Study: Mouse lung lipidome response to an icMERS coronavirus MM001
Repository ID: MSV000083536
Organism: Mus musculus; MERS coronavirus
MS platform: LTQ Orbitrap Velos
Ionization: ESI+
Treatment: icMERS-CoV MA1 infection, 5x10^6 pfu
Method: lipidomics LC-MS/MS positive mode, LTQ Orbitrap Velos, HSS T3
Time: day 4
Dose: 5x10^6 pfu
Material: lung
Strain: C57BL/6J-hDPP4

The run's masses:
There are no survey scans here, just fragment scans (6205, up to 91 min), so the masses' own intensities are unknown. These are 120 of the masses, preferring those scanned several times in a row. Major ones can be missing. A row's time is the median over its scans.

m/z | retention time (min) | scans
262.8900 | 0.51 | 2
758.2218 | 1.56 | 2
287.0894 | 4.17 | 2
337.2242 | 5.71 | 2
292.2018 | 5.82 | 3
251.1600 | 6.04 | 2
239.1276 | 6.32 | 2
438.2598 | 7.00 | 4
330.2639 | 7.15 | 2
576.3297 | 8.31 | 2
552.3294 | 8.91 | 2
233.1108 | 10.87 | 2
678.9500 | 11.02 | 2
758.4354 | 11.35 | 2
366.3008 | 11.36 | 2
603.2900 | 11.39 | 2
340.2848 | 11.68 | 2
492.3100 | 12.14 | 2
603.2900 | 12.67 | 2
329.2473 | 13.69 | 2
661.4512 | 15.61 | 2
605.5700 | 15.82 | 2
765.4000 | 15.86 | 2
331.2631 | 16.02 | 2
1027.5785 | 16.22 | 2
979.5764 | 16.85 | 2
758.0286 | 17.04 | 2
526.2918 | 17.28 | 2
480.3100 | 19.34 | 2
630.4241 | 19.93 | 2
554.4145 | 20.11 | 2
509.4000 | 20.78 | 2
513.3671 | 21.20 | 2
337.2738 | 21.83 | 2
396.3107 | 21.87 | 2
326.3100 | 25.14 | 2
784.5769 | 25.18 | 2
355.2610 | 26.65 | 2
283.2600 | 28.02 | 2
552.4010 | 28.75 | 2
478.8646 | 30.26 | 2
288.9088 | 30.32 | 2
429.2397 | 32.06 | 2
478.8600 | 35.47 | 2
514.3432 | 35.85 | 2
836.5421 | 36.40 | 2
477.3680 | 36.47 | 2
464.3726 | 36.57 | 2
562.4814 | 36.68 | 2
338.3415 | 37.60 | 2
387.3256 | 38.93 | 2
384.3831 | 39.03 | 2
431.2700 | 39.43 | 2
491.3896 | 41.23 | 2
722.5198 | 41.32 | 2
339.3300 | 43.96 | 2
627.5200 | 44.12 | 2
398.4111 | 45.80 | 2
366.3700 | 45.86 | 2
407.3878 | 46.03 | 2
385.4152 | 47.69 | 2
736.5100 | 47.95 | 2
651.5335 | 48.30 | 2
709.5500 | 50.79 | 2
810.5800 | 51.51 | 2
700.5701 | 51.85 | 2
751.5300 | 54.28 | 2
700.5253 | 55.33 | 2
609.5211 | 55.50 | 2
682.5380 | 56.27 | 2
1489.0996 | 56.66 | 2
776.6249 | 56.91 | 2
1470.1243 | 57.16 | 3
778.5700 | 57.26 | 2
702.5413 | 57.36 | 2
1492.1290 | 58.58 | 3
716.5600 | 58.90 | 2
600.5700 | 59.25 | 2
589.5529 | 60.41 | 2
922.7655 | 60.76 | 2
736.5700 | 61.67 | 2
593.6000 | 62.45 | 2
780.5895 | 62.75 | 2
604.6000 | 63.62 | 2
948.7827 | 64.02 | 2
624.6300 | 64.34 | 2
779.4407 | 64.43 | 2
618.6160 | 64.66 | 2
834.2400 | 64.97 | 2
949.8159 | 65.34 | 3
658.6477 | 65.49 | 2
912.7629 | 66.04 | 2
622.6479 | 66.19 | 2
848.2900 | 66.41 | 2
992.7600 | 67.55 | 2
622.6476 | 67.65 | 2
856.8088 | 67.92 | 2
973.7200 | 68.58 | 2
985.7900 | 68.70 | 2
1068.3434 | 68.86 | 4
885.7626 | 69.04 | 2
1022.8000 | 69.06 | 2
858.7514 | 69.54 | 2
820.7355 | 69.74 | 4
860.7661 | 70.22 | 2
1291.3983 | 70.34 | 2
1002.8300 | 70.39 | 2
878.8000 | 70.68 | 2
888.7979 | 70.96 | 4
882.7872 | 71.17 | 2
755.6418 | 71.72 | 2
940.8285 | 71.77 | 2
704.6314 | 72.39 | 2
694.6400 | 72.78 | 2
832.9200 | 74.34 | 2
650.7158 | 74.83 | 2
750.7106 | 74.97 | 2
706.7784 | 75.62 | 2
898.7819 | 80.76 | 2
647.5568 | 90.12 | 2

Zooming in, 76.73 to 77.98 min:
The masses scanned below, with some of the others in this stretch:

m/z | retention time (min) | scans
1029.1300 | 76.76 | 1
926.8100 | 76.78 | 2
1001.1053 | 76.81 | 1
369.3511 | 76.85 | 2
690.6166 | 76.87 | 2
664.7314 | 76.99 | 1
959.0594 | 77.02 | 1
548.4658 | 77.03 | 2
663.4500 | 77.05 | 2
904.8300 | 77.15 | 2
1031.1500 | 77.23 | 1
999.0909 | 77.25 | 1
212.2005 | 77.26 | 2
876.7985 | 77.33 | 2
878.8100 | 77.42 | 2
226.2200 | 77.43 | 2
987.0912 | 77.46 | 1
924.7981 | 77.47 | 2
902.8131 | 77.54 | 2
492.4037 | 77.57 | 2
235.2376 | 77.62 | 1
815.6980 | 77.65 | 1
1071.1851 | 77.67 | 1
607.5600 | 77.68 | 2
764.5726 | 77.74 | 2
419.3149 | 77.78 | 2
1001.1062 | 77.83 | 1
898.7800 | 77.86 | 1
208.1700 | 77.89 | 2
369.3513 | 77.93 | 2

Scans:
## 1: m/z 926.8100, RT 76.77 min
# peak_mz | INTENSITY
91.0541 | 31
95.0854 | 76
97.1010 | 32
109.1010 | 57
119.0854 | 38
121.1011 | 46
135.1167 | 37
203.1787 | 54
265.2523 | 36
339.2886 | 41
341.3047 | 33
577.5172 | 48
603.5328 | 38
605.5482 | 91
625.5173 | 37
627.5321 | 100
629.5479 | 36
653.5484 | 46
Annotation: Lipid: TG 56:5 (C59H104O6, [M+NH4]+).
Peak assignments: 91.0541: C7H7+ | 95.0854: C7H11+ | 97.1010: C7H13+ | 109.1010: C8H13+ | 119.0854: C9H11+ | 121.1011: C9H13+ | 135.1167: C10H15+ | 203.1787: C15H23+ | 265.2523: C18H33O+ | 339.2886: C21H39O3+ | 341.3047: C21H41O3+ | 577.5172: C37H69O4+ | 603.5328: C39H71O4+ | 605.5482: C39H73O4+ | 625.5173: C41H69O4+ | 627.5321: C41H71O4+ | 629.5479: C41H73O4+ | 653.5484: C43H73O4+

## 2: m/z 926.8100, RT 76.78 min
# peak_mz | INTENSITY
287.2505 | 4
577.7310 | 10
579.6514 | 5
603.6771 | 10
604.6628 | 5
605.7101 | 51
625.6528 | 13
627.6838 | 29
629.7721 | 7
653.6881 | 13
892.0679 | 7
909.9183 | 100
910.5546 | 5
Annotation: The ion is C59H108NO6+. This scan alone may not settle the call.

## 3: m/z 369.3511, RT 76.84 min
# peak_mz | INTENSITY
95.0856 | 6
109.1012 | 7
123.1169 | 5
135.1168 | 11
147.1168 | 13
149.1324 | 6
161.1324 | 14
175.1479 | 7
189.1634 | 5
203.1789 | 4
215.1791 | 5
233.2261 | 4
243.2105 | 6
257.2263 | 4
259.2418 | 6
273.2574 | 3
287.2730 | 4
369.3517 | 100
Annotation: The ion is C27H45+.
Peak assignments: 95.0856: C7H11+ | 109.1012: C8H13+ | 123.1169: C9H15+ | 135.1168: C10H15+ | 147.1168: C11H15+ | 149.1324: C11H17+ | 161.1324: C12H17+ | 175.1479: C13H19+ | 189.1634: C14H21+ | 203.1789: C15H23+ | 215.1791: C16H23+ | 233.2261: C17H29+ | 243.2105: C18H27+ | 257.2263: C19H29+ | 259.2418: C19H31+ | 273.2574: C20H33+ loss of C7H12 | 287.2730: C21H35+ loss of C6H10 | 369.3517: C27H45+ precursor

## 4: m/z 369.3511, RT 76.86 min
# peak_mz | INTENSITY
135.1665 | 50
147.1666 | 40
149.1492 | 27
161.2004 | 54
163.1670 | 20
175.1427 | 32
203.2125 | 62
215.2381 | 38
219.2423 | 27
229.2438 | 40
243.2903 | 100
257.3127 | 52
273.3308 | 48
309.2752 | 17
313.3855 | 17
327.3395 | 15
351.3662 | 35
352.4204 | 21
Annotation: The ion is C27H45+. This scan alone may not settle the call. Much of the strong signal is not assigned to this ion.

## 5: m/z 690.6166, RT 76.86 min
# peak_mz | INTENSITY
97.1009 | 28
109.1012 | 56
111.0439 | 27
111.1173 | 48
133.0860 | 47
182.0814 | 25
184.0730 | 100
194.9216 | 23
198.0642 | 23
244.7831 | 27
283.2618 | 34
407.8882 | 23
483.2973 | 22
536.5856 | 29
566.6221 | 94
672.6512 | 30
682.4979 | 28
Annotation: Fragments with one fitting formula: 111.1173 C8H15+, 109.1012 C8H13+, 97.1009 C7H13+. Formula: undetermined. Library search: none.

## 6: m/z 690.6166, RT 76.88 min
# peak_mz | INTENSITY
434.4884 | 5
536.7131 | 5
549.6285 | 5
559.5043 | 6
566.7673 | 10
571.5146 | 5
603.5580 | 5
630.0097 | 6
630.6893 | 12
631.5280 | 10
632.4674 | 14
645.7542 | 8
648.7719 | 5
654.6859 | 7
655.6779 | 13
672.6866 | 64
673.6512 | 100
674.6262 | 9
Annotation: Best ion formula, uncertain: C47H80NO2+.

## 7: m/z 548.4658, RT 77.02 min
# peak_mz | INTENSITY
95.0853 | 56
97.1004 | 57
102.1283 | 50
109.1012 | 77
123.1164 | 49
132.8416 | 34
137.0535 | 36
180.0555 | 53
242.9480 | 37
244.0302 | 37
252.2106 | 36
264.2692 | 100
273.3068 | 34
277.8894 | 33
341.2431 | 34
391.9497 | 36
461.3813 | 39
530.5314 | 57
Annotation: Best ion formula, uncertain: C34H62NO4+.

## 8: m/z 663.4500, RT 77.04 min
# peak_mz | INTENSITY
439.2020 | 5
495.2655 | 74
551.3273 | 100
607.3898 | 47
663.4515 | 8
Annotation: Likely Tris(2,4-di-tert-butylphenyl)phosphate, CC(C)(C)c1ccc(OP(=O)(Oc2ccc(C(C)(C)C)cc2C(C)(C)C)Oc2ccc(C(C)(C)C)cc2C(C)(C)C)c(C(C)(C)C)c1 (C42H63O4P, [M+H]+). Likely class: Organic phosphoric acids and derivatives.
Candidates for C42H63O4P [M+H]+, with the chance of each: Tris(2,4-di-tert-butylphenyl)phosphate, CC(C)(C)c1ccc(OP(=O)(Oc2ccc(C(C)(C)C)cc2C(C)(C)C)Oc2ccc(C(C)(C)C)cc2C(C)(C)C)c(C(C)(C)C)c1, p=80% | tris(3,5-ditert-butylphenyl) phosphate, CC(C)(C)c1cc(OP(=O)(Oc2cc(C(C)(C)C)cc(C(C)(C)C)c2)Oc2cc(C(C)(C)C)cc(C(C)(C)C)c2)cc(C(C)(C)C)c1, p=4% | something else, p=16%
Peak assignments: 439.2020: C26H32O4P+ | 495.2655: C30H40O4P+ | 551.3273: C34H48O4P+ | 607.3898: C38H56O4P+ loss of C4H8 | 663.4515: C42H64O4P+ precursor

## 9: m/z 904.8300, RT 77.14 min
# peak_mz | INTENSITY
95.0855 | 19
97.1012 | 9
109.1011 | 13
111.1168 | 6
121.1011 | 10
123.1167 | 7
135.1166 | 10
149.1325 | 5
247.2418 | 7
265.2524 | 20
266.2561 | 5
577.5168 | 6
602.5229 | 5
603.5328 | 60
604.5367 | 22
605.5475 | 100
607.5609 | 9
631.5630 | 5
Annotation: triacylglycerol; TG 54:2; C57H106O6; [M+NH4]+.
Peak assignments: 95.0855: C7H11+ | 97.1012: C7H13+ | 109.1011: C8H13+ | 111.1168: C8H15+ | 121.1011: C9H13+ | 123.1167: C9H15+ | 135.1166: C10H15+ | 149.1325: C11H17+ | 247.2418: C18H31+ | 265.2524: C18H33O+ | 577.5168: C37H69O4+ | 603.5328: C39H71O4+ | 605.5475: C39H73O4+ | 607.5609: C39H75O4+ | 631.5630: C41H75O4+

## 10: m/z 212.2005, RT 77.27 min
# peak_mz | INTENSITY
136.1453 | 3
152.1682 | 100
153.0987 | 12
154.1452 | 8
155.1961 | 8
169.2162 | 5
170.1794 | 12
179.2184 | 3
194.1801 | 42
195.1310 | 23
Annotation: Best ion formula, uncertain: C13H26NO+. Much of the strong signal is not assigned to this ion.

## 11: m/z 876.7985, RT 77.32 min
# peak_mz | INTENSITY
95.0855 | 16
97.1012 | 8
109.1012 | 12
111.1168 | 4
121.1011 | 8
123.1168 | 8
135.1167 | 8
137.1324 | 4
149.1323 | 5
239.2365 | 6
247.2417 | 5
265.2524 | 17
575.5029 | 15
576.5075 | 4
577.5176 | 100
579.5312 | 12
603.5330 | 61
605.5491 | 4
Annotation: [M+NH4]+ of TG 52:2, C55H102O6 (rule-based lipid annotation). Only the total of carbons and double bonds is known.
Peak assignments: 95.0855: C7H11+ | 97.1012: C7H13+ | 109.1012: C8H13+ | 111.1168: C8H15+ | 121.1011: C9H13+ | 123.1168: C9H15+ | 135.1167: C10H15+ | 137.1324: C10H17+ | 149.1323: C11H17+ | 239.2365: C16H31O+ | 247.2417: C18H31+ | 265.2524: C18H33O+ | 575.5029: C37H67O4+ | 577.5176: C37H69O4+ | 579.5312: C37H71O4+ | 603.5330: C39H71O4+

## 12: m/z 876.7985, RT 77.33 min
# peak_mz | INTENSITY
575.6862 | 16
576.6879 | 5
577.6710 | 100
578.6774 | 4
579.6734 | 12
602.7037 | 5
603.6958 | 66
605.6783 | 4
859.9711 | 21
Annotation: Best ion formula, uncertain: C55H106NO6+.

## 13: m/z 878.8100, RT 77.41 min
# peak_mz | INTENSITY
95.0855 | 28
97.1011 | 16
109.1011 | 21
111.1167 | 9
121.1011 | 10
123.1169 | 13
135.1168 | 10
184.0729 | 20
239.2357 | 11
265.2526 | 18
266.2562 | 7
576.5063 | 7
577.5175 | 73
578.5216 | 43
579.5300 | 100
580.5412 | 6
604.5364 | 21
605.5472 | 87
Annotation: Lipid: TG 52:1 (C55H104O6, [M+NH4]+).
Peak assignments: 95.0855: C7H11+ | 97.1011: C7H13+ | 109.1011: C8H13+ | 111.1167: C8H15+ | 121.1011: C9H13+ | 123.1169: C9H15+ | 135.1168: C10H15+ | 239.2357: C16H31O+ | 265.2526: C18H33O+ | 577.5175: C37H69O4+ | 579.5300: C37H71O4+ | 605.5472: C39H73O4+

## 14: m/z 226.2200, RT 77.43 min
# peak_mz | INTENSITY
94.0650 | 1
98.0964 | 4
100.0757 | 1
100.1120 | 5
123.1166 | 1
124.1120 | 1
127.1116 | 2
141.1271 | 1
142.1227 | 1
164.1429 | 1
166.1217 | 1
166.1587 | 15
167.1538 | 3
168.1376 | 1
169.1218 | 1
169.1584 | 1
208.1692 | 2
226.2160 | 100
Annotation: Formula: undetermined. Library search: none.

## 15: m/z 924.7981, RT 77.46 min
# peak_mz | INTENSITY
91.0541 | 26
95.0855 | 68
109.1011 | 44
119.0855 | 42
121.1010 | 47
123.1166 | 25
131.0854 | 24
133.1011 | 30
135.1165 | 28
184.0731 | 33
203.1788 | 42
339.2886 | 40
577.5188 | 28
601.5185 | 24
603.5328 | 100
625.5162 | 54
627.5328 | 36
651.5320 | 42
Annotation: triacylglycerol; TG 56:6; C59H102O6; [M+NH4]+.
Peak assignments: 91.0541: C7H7+ | 95.0855: C7H11+ | 109.1011: C8H13+ | 119.0855: C9H11+ | 121.1010: C9H13+ | 123.1166: C9H15+ | 131.0854: C10H11+ | 133.1011: C10H13+ | 135.1165: C10H15+ | 203.1788: C15H23+ | 339.2886: C21H39O3+ | 577.5188: C37H69O4+ | 601.5185: C39H69O4+ | 603.5328: C39H71O4+ | 625.5162: C41H69O4+ | 627.5328: C41H71O4+ | 651.5320: C43H71O4+

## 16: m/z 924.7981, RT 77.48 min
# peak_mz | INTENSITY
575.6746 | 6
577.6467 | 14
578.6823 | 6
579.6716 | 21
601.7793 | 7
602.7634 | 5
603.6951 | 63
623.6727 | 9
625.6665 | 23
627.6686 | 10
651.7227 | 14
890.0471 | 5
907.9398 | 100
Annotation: The ion is C57H107NNaO6+. This ion alone may not settle the call.

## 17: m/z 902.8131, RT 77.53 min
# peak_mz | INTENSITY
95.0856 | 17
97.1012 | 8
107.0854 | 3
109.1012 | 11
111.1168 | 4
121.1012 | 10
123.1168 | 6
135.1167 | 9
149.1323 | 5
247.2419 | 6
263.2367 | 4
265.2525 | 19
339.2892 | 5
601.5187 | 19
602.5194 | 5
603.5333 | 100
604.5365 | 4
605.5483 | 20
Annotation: Level 3: TG 54:3 | C57H104O6 | [M+NH4]+. Sum composition; the individual chains are not resolved.
Peak assignments: 95.0856: C7H11+ | 97.1012: C7H13+ | 109.1012: C8H13+ | 121.1012: C9H13+ | 123.1168: C9H15+ | 135.1167: C10H15+ | 149.1323: C11H17+ | 247.2419: C18H31+ | 265.2525: C18H33O+ | 339.2892: C21H39O3+ | 601.5187: C39H69O4+ | 603.5333: C39H71O4+ | 605.5483: C39H73O4+

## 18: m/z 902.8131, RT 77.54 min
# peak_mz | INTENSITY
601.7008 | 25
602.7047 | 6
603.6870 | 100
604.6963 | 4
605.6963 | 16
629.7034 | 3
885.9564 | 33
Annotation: The ion is C57H108NO6+.

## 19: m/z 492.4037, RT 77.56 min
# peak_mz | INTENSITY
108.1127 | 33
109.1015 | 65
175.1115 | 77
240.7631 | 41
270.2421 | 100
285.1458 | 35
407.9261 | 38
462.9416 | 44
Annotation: Best ion formula, uncertain: C30H54NO4+.
Peak assignments: 109.1015: C8H13+ | 175.1115: C12H15O+ | 270.2421: C16H32NO2+

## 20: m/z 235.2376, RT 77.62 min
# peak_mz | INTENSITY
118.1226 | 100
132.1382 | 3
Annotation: The ion is C12H31N2O2+.
Peak assignments: 118.1226: C6H16NO+

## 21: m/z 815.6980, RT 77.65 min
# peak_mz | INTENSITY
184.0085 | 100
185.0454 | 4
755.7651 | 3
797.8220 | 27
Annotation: Best ion formula, uncertain: C47H96N2O6P+.

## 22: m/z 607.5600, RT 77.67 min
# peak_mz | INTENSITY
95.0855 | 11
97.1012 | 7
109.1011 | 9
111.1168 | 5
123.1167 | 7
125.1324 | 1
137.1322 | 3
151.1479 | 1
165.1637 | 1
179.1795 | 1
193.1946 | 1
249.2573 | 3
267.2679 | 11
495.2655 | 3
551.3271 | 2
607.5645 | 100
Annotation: Fragments with one fitting formula: 165.1637 C12H21+, 151.1479 C11H19+, 137.1322 C10H17+, 125.1324 C9H17+, 123.1167 C9H15+, 111.1168 C8H15+, 109.1011 C8H13+, 97.1012 C7H13+, 95.0855 C7H11+. Candidate ion formulas, none certain: C39H75O4+, score 0.30. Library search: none.

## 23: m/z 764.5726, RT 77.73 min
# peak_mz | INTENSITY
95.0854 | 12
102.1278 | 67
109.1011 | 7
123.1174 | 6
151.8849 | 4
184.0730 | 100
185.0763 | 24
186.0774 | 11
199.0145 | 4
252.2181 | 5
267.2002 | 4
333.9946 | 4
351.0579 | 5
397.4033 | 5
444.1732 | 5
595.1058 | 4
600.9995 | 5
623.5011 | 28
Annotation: Fragments with one fitting formula: 123.1174 C9H15+, 109.1011 C8H13+, 102.1278 C6H16N+, 95.0854 C7H11+. Formula: undetermined. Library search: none.

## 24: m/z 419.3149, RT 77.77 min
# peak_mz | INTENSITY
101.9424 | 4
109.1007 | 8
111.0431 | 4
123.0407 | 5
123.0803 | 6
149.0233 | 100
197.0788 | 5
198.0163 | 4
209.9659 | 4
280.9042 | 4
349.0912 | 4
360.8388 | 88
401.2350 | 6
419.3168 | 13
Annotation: C26H43O4+; most likely C26H42O4 as [M+H]+. No structure assigned.
Peak assignments: 109.1007: C8H13+ | 123.0803: C8H11O+ | 149.0233: C8H5O3+ | 419.3168: C26H43O4+ precursor

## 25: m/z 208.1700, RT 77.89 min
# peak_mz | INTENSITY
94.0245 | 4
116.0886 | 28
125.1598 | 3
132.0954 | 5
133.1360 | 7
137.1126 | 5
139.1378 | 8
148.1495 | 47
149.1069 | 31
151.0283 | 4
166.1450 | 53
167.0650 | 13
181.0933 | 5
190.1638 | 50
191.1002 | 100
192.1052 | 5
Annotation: Neutral losses: C2H4O2 to 148.1495. Formula: undetermined. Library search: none.

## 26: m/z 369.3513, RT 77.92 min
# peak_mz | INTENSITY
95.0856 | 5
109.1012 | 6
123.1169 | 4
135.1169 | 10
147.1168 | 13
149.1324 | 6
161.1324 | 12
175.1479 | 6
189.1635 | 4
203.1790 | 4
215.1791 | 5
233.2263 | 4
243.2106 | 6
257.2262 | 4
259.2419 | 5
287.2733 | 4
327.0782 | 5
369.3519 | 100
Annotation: The ion is C27H45+.
Peak assignments: 95.0856: C7H11+ | 109.1012: C8H13+ | 123.1169: C9H15+ | 135.1169: C10H15+ | 147.1168: C11H15+ | 149.1324: C11H17+ | 161.1324: C12H17+ | 175.1479: C13H19+ | 189.1635: C14H21+ | 203.1790: C15H23+ | 215.1791: C16H23+ | 233.2263: C17H29+ | 243.2106: C18H27+ | 257.2262: C19H29+ | 259.2419: C19H31+ | 287.2733: C21H35+ loss of C6H10 | 369.3519: C27H45+ precursor

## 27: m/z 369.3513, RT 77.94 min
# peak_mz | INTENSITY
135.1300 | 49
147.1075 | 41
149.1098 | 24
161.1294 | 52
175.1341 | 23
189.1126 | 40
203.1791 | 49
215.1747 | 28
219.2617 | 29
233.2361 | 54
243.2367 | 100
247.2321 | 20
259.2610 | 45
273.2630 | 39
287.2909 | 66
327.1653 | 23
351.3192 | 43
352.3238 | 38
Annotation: The ion is C27H45+. This scan alone may not settle the call. Much of the strong signal is not assigned to this ion.

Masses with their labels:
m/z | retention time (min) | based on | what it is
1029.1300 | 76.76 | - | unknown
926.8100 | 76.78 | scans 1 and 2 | TG 56:5, C59H104O6 [M+NH4]+
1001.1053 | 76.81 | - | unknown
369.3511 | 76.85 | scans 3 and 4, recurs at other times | C27H45+ (perhaps background, or a peak's tail)
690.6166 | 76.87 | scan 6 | tentatively C47H80NO2+
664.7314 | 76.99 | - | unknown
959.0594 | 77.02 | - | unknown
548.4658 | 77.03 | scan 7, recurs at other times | tentatively C34H62NO4+ (perhaps background, or a peak's tail)
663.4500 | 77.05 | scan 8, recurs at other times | likely Tris(2,4-di-tert-butylphenyl)phosphate, C42H63O4P [M+H]+, usually a lab contaminant (perhaps background, or a peak's tail)
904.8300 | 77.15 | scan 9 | TG 54:2, C57H106O6 [M+NH4]+
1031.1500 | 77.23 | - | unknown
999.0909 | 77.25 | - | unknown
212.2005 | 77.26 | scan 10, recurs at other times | tentatively C13H26NO+ (the spectrum may be mixed) (perhaps background, or a peak's tail)
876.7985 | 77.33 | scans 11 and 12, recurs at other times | TG 52:2, C55H102O6 [M+NH4]+ (perhaps background, or a peak's tail)
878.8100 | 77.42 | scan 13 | TG 52:1, C55H104O6 [M+NH4]+
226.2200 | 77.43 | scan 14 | unknown
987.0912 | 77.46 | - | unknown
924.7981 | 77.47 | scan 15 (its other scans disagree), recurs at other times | TG 56:6, C59H102O6 [M+NH4]+ (perhaps background, or a peak's tail)
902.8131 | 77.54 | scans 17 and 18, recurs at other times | TG 54:3, C57H104O6 [M+NH4]+ (perhaps background, or a peak's tail)
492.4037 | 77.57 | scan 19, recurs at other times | tentatively C30H54NO4+ (perhaps background, or a peak's tail)
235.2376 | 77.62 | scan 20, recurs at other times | C12H31N2O2+ (perhaps background, or a peak's tail)
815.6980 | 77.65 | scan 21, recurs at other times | tentatively C47H96N2O6P+ (perhaps background, or a peak's tail)
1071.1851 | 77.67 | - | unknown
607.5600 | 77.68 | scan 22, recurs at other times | unknown (perhaps background, or a peak's tail)
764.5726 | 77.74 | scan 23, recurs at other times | unknown (perhaps background, or a peak's tail)
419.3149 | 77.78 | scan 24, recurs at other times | probably C26H42O4 [M+H]+ (perhaps background, or a peak's tail)
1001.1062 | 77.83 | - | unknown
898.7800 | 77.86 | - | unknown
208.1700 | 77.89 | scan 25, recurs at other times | unknown (perhaps background, or a peak's tail)
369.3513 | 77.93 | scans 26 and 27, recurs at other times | C27H45+ (perhaps background, or a peak's tail)